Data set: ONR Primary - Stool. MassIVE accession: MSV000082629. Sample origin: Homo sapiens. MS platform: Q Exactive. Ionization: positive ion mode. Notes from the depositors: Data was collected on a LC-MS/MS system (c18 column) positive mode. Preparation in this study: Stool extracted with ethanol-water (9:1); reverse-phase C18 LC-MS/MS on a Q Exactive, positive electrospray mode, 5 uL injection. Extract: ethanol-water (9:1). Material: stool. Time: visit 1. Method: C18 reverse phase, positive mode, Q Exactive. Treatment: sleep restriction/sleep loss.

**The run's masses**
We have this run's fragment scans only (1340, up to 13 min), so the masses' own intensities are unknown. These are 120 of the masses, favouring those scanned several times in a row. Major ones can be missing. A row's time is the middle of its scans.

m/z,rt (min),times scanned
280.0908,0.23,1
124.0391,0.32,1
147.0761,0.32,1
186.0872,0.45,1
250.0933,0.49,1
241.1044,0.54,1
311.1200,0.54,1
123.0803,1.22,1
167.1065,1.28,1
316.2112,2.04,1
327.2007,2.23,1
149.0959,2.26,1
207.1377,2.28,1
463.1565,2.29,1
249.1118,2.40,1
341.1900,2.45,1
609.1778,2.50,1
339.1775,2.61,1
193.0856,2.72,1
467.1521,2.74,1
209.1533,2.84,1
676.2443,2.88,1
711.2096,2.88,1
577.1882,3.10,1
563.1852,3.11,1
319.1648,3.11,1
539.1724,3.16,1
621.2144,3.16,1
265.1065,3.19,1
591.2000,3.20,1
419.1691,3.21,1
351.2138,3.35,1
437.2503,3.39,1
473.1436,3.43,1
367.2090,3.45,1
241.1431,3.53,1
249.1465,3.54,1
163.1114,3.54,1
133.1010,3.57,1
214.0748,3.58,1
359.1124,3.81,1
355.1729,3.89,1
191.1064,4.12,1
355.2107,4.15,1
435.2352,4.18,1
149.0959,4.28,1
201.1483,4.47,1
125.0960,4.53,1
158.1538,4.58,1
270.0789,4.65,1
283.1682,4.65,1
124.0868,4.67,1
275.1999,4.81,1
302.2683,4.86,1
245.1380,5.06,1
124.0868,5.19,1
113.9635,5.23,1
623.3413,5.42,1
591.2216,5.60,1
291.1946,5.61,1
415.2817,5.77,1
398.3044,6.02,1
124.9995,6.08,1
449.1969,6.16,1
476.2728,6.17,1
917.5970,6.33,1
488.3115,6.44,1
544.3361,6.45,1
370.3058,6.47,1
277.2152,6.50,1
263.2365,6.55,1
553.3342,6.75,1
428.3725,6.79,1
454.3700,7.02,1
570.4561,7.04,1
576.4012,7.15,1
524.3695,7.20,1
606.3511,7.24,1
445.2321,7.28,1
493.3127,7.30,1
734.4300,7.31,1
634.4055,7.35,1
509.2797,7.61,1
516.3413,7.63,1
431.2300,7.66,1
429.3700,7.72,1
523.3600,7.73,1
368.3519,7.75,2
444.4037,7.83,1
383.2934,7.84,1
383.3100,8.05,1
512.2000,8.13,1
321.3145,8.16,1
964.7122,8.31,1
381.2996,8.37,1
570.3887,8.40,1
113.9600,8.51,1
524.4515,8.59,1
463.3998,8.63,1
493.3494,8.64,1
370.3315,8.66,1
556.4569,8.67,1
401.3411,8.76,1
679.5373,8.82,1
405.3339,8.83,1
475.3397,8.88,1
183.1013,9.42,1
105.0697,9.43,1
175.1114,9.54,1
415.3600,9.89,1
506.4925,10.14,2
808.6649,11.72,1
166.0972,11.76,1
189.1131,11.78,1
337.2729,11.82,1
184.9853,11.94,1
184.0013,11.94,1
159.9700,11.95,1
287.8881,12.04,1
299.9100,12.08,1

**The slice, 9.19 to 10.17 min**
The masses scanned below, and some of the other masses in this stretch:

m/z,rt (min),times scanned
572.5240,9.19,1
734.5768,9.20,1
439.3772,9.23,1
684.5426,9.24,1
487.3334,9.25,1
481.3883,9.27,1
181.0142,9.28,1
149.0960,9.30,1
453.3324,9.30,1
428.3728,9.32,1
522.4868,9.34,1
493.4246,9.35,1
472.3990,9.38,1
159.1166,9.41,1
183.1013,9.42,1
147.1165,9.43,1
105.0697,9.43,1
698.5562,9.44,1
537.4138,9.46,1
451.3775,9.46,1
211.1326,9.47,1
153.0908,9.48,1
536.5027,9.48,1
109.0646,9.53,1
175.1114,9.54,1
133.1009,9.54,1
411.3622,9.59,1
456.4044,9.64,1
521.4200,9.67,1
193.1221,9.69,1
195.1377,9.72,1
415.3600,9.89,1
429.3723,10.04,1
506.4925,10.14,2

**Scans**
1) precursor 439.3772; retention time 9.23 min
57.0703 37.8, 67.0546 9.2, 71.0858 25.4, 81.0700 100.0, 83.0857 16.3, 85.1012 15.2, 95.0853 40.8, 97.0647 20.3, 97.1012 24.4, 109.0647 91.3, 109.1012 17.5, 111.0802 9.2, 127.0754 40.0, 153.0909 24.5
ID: Assigned ions: 109.0647 C7H9O+, 81.0700 C6H9+. Tentative composition C27H51O4+.

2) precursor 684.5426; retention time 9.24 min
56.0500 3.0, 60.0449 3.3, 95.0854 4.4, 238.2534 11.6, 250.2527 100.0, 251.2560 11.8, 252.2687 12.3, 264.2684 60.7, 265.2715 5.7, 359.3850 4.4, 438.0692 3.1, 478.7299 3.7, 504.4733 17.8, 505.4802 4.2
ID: Assigned product ions: 264.2684 C18H34N+, 252.2687 C17H34N+, 250.2527 C17H32N+, 238.2534 C16H32N+, 95.0854 C7H11+. Fragments are those of a hexosylceramide. Mass fits HexCer 33:2;O2, C39H73NO8, as [M+H]+. Only the total of carbons and double bonds is known.

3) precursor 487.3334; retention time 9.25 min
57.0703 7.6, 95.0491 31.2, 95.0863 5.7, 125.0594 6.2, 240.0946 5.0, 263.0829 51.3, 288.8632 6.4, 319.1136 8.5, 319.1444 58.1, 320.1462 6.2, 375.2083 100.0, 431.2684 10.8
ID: Ion C30H48O3P+, likely [M+H]+ of C30H47O3P; structure open. Likely class: Benzene and substituted derivatives.
Chance of each structure for C30H47O3P [M+H]+: 0.08 CCP(=O)(Oc1ccc(C(C)(C)C)cc1C(C)(C)C)Oc1ccc(C(C)(C)C)cc1C(C)(C)C (in silico) | 0.06 bis(2,4-ditert-butyl-6-methylphenyl) hydrogen phosphite, Cc1cc(C(C)(C)C)cc(C(C)(C)C)c1OP(O)Oc1c(C)cc(C(C)(C)C)cc1C(C)(C)C | 0.04 bis(2,4-ditert-butylphenyl) ethyl phosphite, CCOP(Oc1ccc(C(C)(C)C)cc1C(C)(C)C)Oc1ccc(C(C)(C)C)cc1C(C)(C)C | 0.04 bis(2,6-ditert-butyl-4-methylphenyl) hydrogen phosphite, Cc1cc(C(C)(C)C)c(OP(O)Oc2c(C(C)(C)C)cc(C)cc2C(C)(C)C)c(C(C)(C)C)c1 | 0.78 none of these

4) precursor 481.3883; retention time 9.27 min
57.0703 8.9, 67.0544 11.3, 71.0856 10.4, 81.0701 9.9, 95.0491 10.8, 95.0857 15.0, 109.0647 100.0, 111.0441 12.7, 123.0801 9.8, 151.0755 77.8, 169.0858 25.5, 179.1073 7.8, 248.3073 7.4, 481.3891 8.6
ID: Tentative composition C29H53O5+. This ion alone may not settle the call.

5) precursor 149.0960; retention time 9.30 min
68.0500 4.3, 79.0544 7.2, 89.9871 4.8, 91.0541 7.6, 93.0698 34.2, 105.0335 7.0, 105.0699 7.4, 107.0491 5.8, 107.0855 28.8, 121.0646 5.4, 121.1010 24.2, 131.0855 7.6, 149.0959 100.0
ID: Fragment formulas: 121.1010 C9H13+, 107.0855 C8H11+, 93.0698 C7H9+. Composition C10H13O+; not identified further.

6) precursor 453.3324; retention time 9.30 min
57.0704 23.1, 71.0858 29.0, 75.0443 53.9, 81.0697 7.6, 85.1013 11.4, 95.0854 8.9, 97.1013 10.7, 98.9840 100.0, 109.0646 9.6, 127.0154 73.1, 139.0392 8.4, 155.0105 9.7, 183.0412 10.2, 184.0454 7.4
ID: Ion C23H50O6P+, likely [M+H]+ of C23H49O6P; structure open.
Chance of each structure for C23H49O6P [M+H]+: 0.14 CCCCCCCCCCCCCCCCCCOCC(O)COP(=O)(O)OCC (in silico) | 0.04 2,3-dihydroxypropyl icosyl hydrogen phosphate, CCCCCCCCCCCCCCCCCCCCOP(=O)(O)OCC(O)CO | 0.82 none of these

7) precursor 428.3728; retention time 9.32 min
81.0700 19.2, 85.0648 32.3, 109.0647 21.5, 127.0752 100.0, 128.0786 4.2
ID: Fragments: 127.0752 C7H11O2+, 109.0647 C7H9O+, 85.0648 C5H9O+, 81.0700 C6H9+. Formula only (level 4): ion C25H50NO4+; adduct uncertain.

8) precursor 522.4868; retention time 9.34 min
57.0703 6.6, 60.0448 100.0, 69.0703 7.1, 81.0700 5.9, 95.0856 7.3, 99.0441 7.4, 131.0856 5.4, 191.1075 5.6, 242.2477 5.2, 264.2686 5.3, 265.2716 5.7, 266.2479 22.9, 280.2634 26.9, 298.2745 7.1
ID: Peaks explained: 280.2634 C18H34NO+, 266.2479 C17H32NO+, 99.0441 C5H7O2+, 60.0448 C2H6NO+. Tentative composition C33H64NO3+.

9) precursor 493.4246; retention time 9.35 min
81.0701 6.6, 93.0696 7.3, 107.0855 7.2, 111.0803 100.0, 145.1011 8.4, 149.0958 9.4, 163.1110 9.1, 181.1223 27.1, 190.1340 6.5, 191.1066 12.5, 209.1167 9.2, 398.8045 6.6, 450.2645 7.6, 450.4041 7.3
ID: Fragments: 181.1223 C11H17O2+, 111.0803 C7H11O+. Tentative composition C31H57O4+.

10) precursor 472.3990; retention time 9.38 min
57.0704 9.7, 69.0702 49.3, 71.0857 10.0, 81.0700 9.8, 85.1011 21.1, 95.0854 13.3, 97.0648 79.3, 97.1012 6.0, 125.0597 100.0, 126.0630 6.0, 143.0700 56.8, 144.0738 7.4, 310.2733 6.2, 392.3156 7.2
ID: Assigned ions: 143.0700 C7H11O3+, 125.0597 C7H9O2+, 97.0648 C6H9O+. Ion C27H54NO5+, likely [M+NH4]+ of C27H50O5; structure open. Likely class: Fatty Acyls.

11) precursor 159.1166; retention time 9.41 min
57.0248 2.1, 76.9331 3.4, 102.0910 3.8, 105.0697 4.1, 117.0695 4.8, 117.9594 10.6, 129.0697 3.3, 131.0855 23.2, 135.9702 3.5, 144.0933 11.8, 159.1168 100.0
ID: Assigned product ions: 131.0855 C10H11+, 117.0695 C9H9+. Composition C12H15+; not identified further.

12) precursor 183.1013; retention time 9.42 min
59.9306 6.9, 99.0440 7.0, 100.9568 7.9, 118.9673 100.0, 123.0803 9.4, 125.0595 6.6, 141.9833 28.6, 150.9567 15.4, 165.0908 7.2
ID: Peaks explained: 165.0908 C10H13O2+, 125.0595 C7H9O2+, 123.0803 C8H11O+, 99.0440 C5H7O2+. Composition C10H15O3+; not identified further. Much of the strong signal is not assigned to this ion.

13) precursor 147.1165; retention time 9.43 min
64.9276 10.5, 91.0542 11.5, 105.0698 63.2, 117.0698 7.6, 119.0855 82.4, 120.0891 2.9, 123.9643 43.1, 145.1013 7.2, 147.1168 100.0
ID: Fragments: 119.0855 C9H11+, 105.0698 C8H9+, 91.0542 C7H7+. Composition C11H15+; not identified further.

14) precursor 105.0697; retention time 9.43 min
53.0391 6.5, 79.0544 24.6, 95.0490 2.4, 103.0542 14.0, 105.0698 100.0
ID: Peaks explained: 79.0544 C6H7+, 53.0391 C4H5+. Composition C8H9+; not identified further. Possibly formed in the source.

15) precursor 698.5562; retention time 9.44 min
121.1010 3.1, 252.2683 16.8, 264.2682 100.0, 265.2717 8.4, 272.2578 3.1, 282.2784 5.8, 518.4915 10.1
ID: Fragment formulas: 518.4915 C34H64NO2+, 282.2784 C18H36NO+, 264.2682 C18H34N+, 252.2683 C17H34N+. [M+H]+ of HexCer 18:1;O2/16:1, C40H75NO8 (rule-based lipid annotation).

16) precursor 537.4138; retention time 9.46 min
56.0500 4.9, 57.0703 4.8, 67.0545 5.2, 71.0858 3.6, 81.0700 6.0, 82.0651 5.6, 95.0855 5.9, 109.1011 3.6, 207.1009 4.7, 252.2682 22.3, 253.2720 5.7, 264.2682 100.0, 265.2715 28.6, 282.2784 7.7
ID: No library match. Formula: undetermined. By mass alone: 95.0855 C7H11+, 82.0651 C5H8N+, 81.0700 C6H9+, 67.0545 C5H7+.

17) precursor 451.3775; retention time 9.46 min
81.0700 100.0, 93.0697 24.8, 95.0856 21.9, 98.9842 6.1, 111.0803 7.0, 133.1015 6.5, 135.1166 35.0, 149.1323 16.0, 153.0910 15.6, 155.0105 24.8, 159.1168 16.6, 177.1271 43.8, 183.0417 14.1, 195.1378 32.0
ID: Peaks explained: 177.1271 C12H17O+, 135.1166 C10H15+, 81.0700 C6H9+. Ion C28H51O4+, likely [M+H]+ of C28H50O4; structure open.

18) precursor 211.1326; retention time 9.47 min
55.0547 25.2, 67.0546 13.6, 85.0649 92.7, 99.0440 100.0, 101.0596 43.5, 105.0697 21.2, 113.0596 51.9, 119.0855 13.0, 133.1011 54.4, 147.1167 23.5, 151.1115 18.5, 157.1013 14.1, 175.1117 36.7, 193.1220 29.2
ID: Peaks explained: 133.1011 C10H13+, 99.0440 C5H7O2+, 85.0649 C5H9O+. Composition C12H19O3+; not identified further.

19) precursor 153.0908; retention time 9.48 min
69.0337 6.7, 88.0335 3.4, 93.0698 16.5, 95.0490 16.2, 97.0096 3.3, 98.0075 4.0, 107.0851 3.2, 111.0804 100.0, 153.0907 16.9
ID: Fragment formulas: 111.0804 C7H11O+, 95.0490 C6H7O+, 93.0698 C7H9+, 69.0337 C4H5O+. Composition C9H13O2+; not identified further.

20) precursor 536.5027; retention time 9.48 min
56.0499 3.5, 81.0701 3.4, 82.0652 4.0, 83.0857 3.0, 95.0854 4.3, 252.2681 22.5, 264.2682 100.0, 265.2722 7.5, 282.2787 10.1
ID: Fragments: 282.2787 C18H36NO+, 264.2682 C18H34N+, 252.2681 C17H34N+, 95.0854 C7H11+, 82.0652 C5H8N+. Level 3: Cer 18:1;O2/16:1 | C34H65NO3 | [M+H]+. Double-bond positions are not determined.

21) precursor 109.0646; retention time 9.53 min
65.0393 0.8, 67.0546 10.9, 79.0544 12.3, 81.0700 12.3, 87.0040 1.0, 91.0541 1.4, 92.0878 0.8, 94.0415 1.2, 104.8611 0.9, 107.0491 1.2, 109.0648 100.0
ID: Assigned product ions: 91.0541 C7H7+, 81.0700 C6H9+, 79.0544 C6H7+, 67.0546 C5H7+. Ion C7H9O+, likely [M+H]+ of C7H8O; structure open.

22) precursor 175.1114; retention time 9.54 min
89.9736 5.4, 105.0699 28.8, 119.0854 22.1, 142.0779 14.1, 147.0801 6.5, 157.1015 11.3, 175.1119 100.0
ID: Assigned ions: 157.1015 C12H13+, 147.0801 C10H11O+, 119.0854 C9H11+, 105.0699 C8H9+. Composition C12H15O+; not identified further.

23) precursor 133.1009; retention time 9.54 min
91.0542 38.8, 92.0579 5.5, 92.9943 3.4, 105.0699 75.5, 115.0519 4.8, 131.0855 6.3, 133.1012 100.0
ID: Fragment formulas: 105.0699 C8H9+, 91.0542 C7H7+. Composition C10H13+; not identified further.

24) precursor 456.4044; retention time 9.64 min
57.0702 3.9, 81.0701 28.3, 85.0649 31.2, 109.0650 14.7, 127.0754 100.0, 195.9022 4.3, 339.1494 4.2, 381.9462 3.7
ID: Fragment formulas: 127.0754 C7H11O2+, 109.0650 C7H9O+, 85.0649 C5H9O+, 81.0701 C6H9+. Tentative composition C27H54NO4+. Likely class: Fatty Acyls.

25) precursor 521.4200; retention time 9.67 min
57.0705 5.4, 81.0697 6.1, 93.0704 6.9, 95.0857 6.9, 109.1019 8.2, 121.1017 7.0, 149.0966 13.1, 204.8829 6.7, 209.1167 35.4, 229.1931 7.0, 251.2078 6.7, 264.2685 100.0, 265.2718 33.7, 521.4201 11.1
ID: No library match. Formula: undetermined. By mass alone: 149.0966 C10H13O+, 121.1017 C9H13+, 95.0857 C7H11+, 93.0704 C7H9+, 81.0697 C6H9+.

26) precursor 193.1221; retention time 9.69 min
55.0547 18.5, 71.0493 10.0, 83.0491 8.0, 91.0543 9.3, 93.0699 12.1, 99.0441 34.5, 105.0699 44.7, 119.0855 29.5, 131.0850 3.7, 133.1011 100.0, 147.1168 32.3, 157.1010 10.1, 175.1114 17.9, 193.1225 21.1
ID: Fragment formulas: 133.1011 C10H13+, 105.0699 C8H9+, 99.0441 C5H7O2+. Composition C12H17O2+; not identified further.

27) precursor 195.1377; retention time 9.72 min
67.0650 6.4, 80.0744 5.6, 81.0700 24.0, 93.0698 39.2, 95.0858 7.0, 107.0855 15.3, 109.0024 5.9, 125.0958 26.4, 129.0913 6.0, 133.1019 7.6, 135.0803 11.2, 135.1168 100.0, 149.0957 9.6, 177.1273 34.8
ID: Ion C12H19O2+, likely [M+H]+ of C12H18O2; structure open. Likely class: Lactones.

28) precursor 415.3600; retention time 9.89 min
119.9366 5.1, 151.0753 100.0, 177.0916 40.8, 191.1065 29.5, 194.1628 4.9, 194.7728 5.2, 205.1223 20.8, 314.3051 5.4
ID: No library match. Candidate ion formulas, none certain: C25H51O2S+, score 0.09.

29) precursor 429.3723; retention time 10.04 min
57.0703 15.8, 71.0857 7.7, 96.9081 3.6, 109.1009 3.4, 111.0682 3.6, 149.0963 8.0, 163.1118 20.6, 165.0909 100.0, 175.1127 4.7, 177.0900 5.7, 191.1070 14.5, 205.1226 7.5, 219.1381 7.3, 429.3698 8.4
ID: Fragment formulas: 191.1070 C12H15O2+, 165.0909 C10H13O2+, 163.1118 C11H15O+, 149.0963 C10H13O+, 71.0857 C5H11+, 57.0703 C4H9+. Composition C29H49O2+; not identified further. Likely class: Prenol lipids.

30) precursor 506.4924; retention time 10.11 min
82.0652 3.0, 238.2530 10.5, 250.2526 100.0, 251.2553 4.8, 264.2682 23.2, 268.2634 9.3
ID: Fragment formulas: 264.2682 C18H34N+, 250.2526 C17H32N+, 238.2530 C16H32N+. Ion C33H64NO2+, likely [M+H-H2O]+ of C33H65NO3; structure open. Likely class: Sphingolipids.

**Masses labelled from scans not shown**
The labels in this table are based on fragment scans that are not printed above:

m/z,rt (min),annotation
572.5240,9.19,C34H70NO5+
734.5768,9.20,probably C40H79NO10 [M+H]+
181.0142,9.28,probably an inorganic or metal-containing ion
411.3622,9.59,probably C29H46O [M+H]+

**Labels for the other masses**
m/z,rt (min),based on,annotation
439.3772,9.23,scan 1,tentatively C27H51O4+
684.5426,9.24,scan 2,"HexCer 33:2;O2, C39H73NO8 [M+H]+"
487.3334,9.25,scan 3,probably C30H47O3P [M+H]+
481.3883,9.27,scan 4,tentatively C29H53O5+
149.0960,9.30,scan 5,C10H13O+
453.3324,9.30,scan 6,probably C23H49O6P [M+H]+
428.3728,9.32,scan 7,C25H50NO4+
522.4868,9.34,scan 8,tentatively C33H64NO3+
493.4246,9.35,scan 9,tentatively C31H57O4+
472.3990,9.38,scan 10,probably C27H50O5 [M+NH4]+
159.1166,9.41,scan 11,C12H15+
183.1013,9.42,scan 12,probably C10H15O3+ (the spectrum may be mixed)
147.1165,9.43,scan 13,C11H15+
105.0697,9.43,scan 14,C8H9+
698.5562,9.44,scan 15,"HexCer 18:1;O2/16:1, C40H75NO8 [M+H]+"
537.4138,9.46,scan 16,not assigned
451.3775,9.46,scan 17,probably C28H50O4 [M+H]+
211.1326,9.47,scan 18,C12H19O3+
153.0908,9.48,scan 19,C9H13O2+
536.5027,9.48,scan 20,"Cer 18:1;O2/16:1, C34H65NO3 [M+H]+"
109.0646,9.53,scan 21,probably C7H8O [M+H]+
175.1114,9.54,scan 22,C12H15O+
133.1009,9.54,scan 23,C10H13+
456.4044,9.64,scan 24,tentatively C27H54NO4+
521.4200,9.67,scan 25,not assigned
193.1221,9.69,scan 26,C12H17O2+
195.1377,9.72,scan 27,probably C12H18O2 [M+H]+
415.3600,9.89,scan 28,not assigned
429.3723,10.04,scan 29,C29H49O2+
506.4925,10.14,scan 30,probably C33H65NO3 [M+H-H2O]+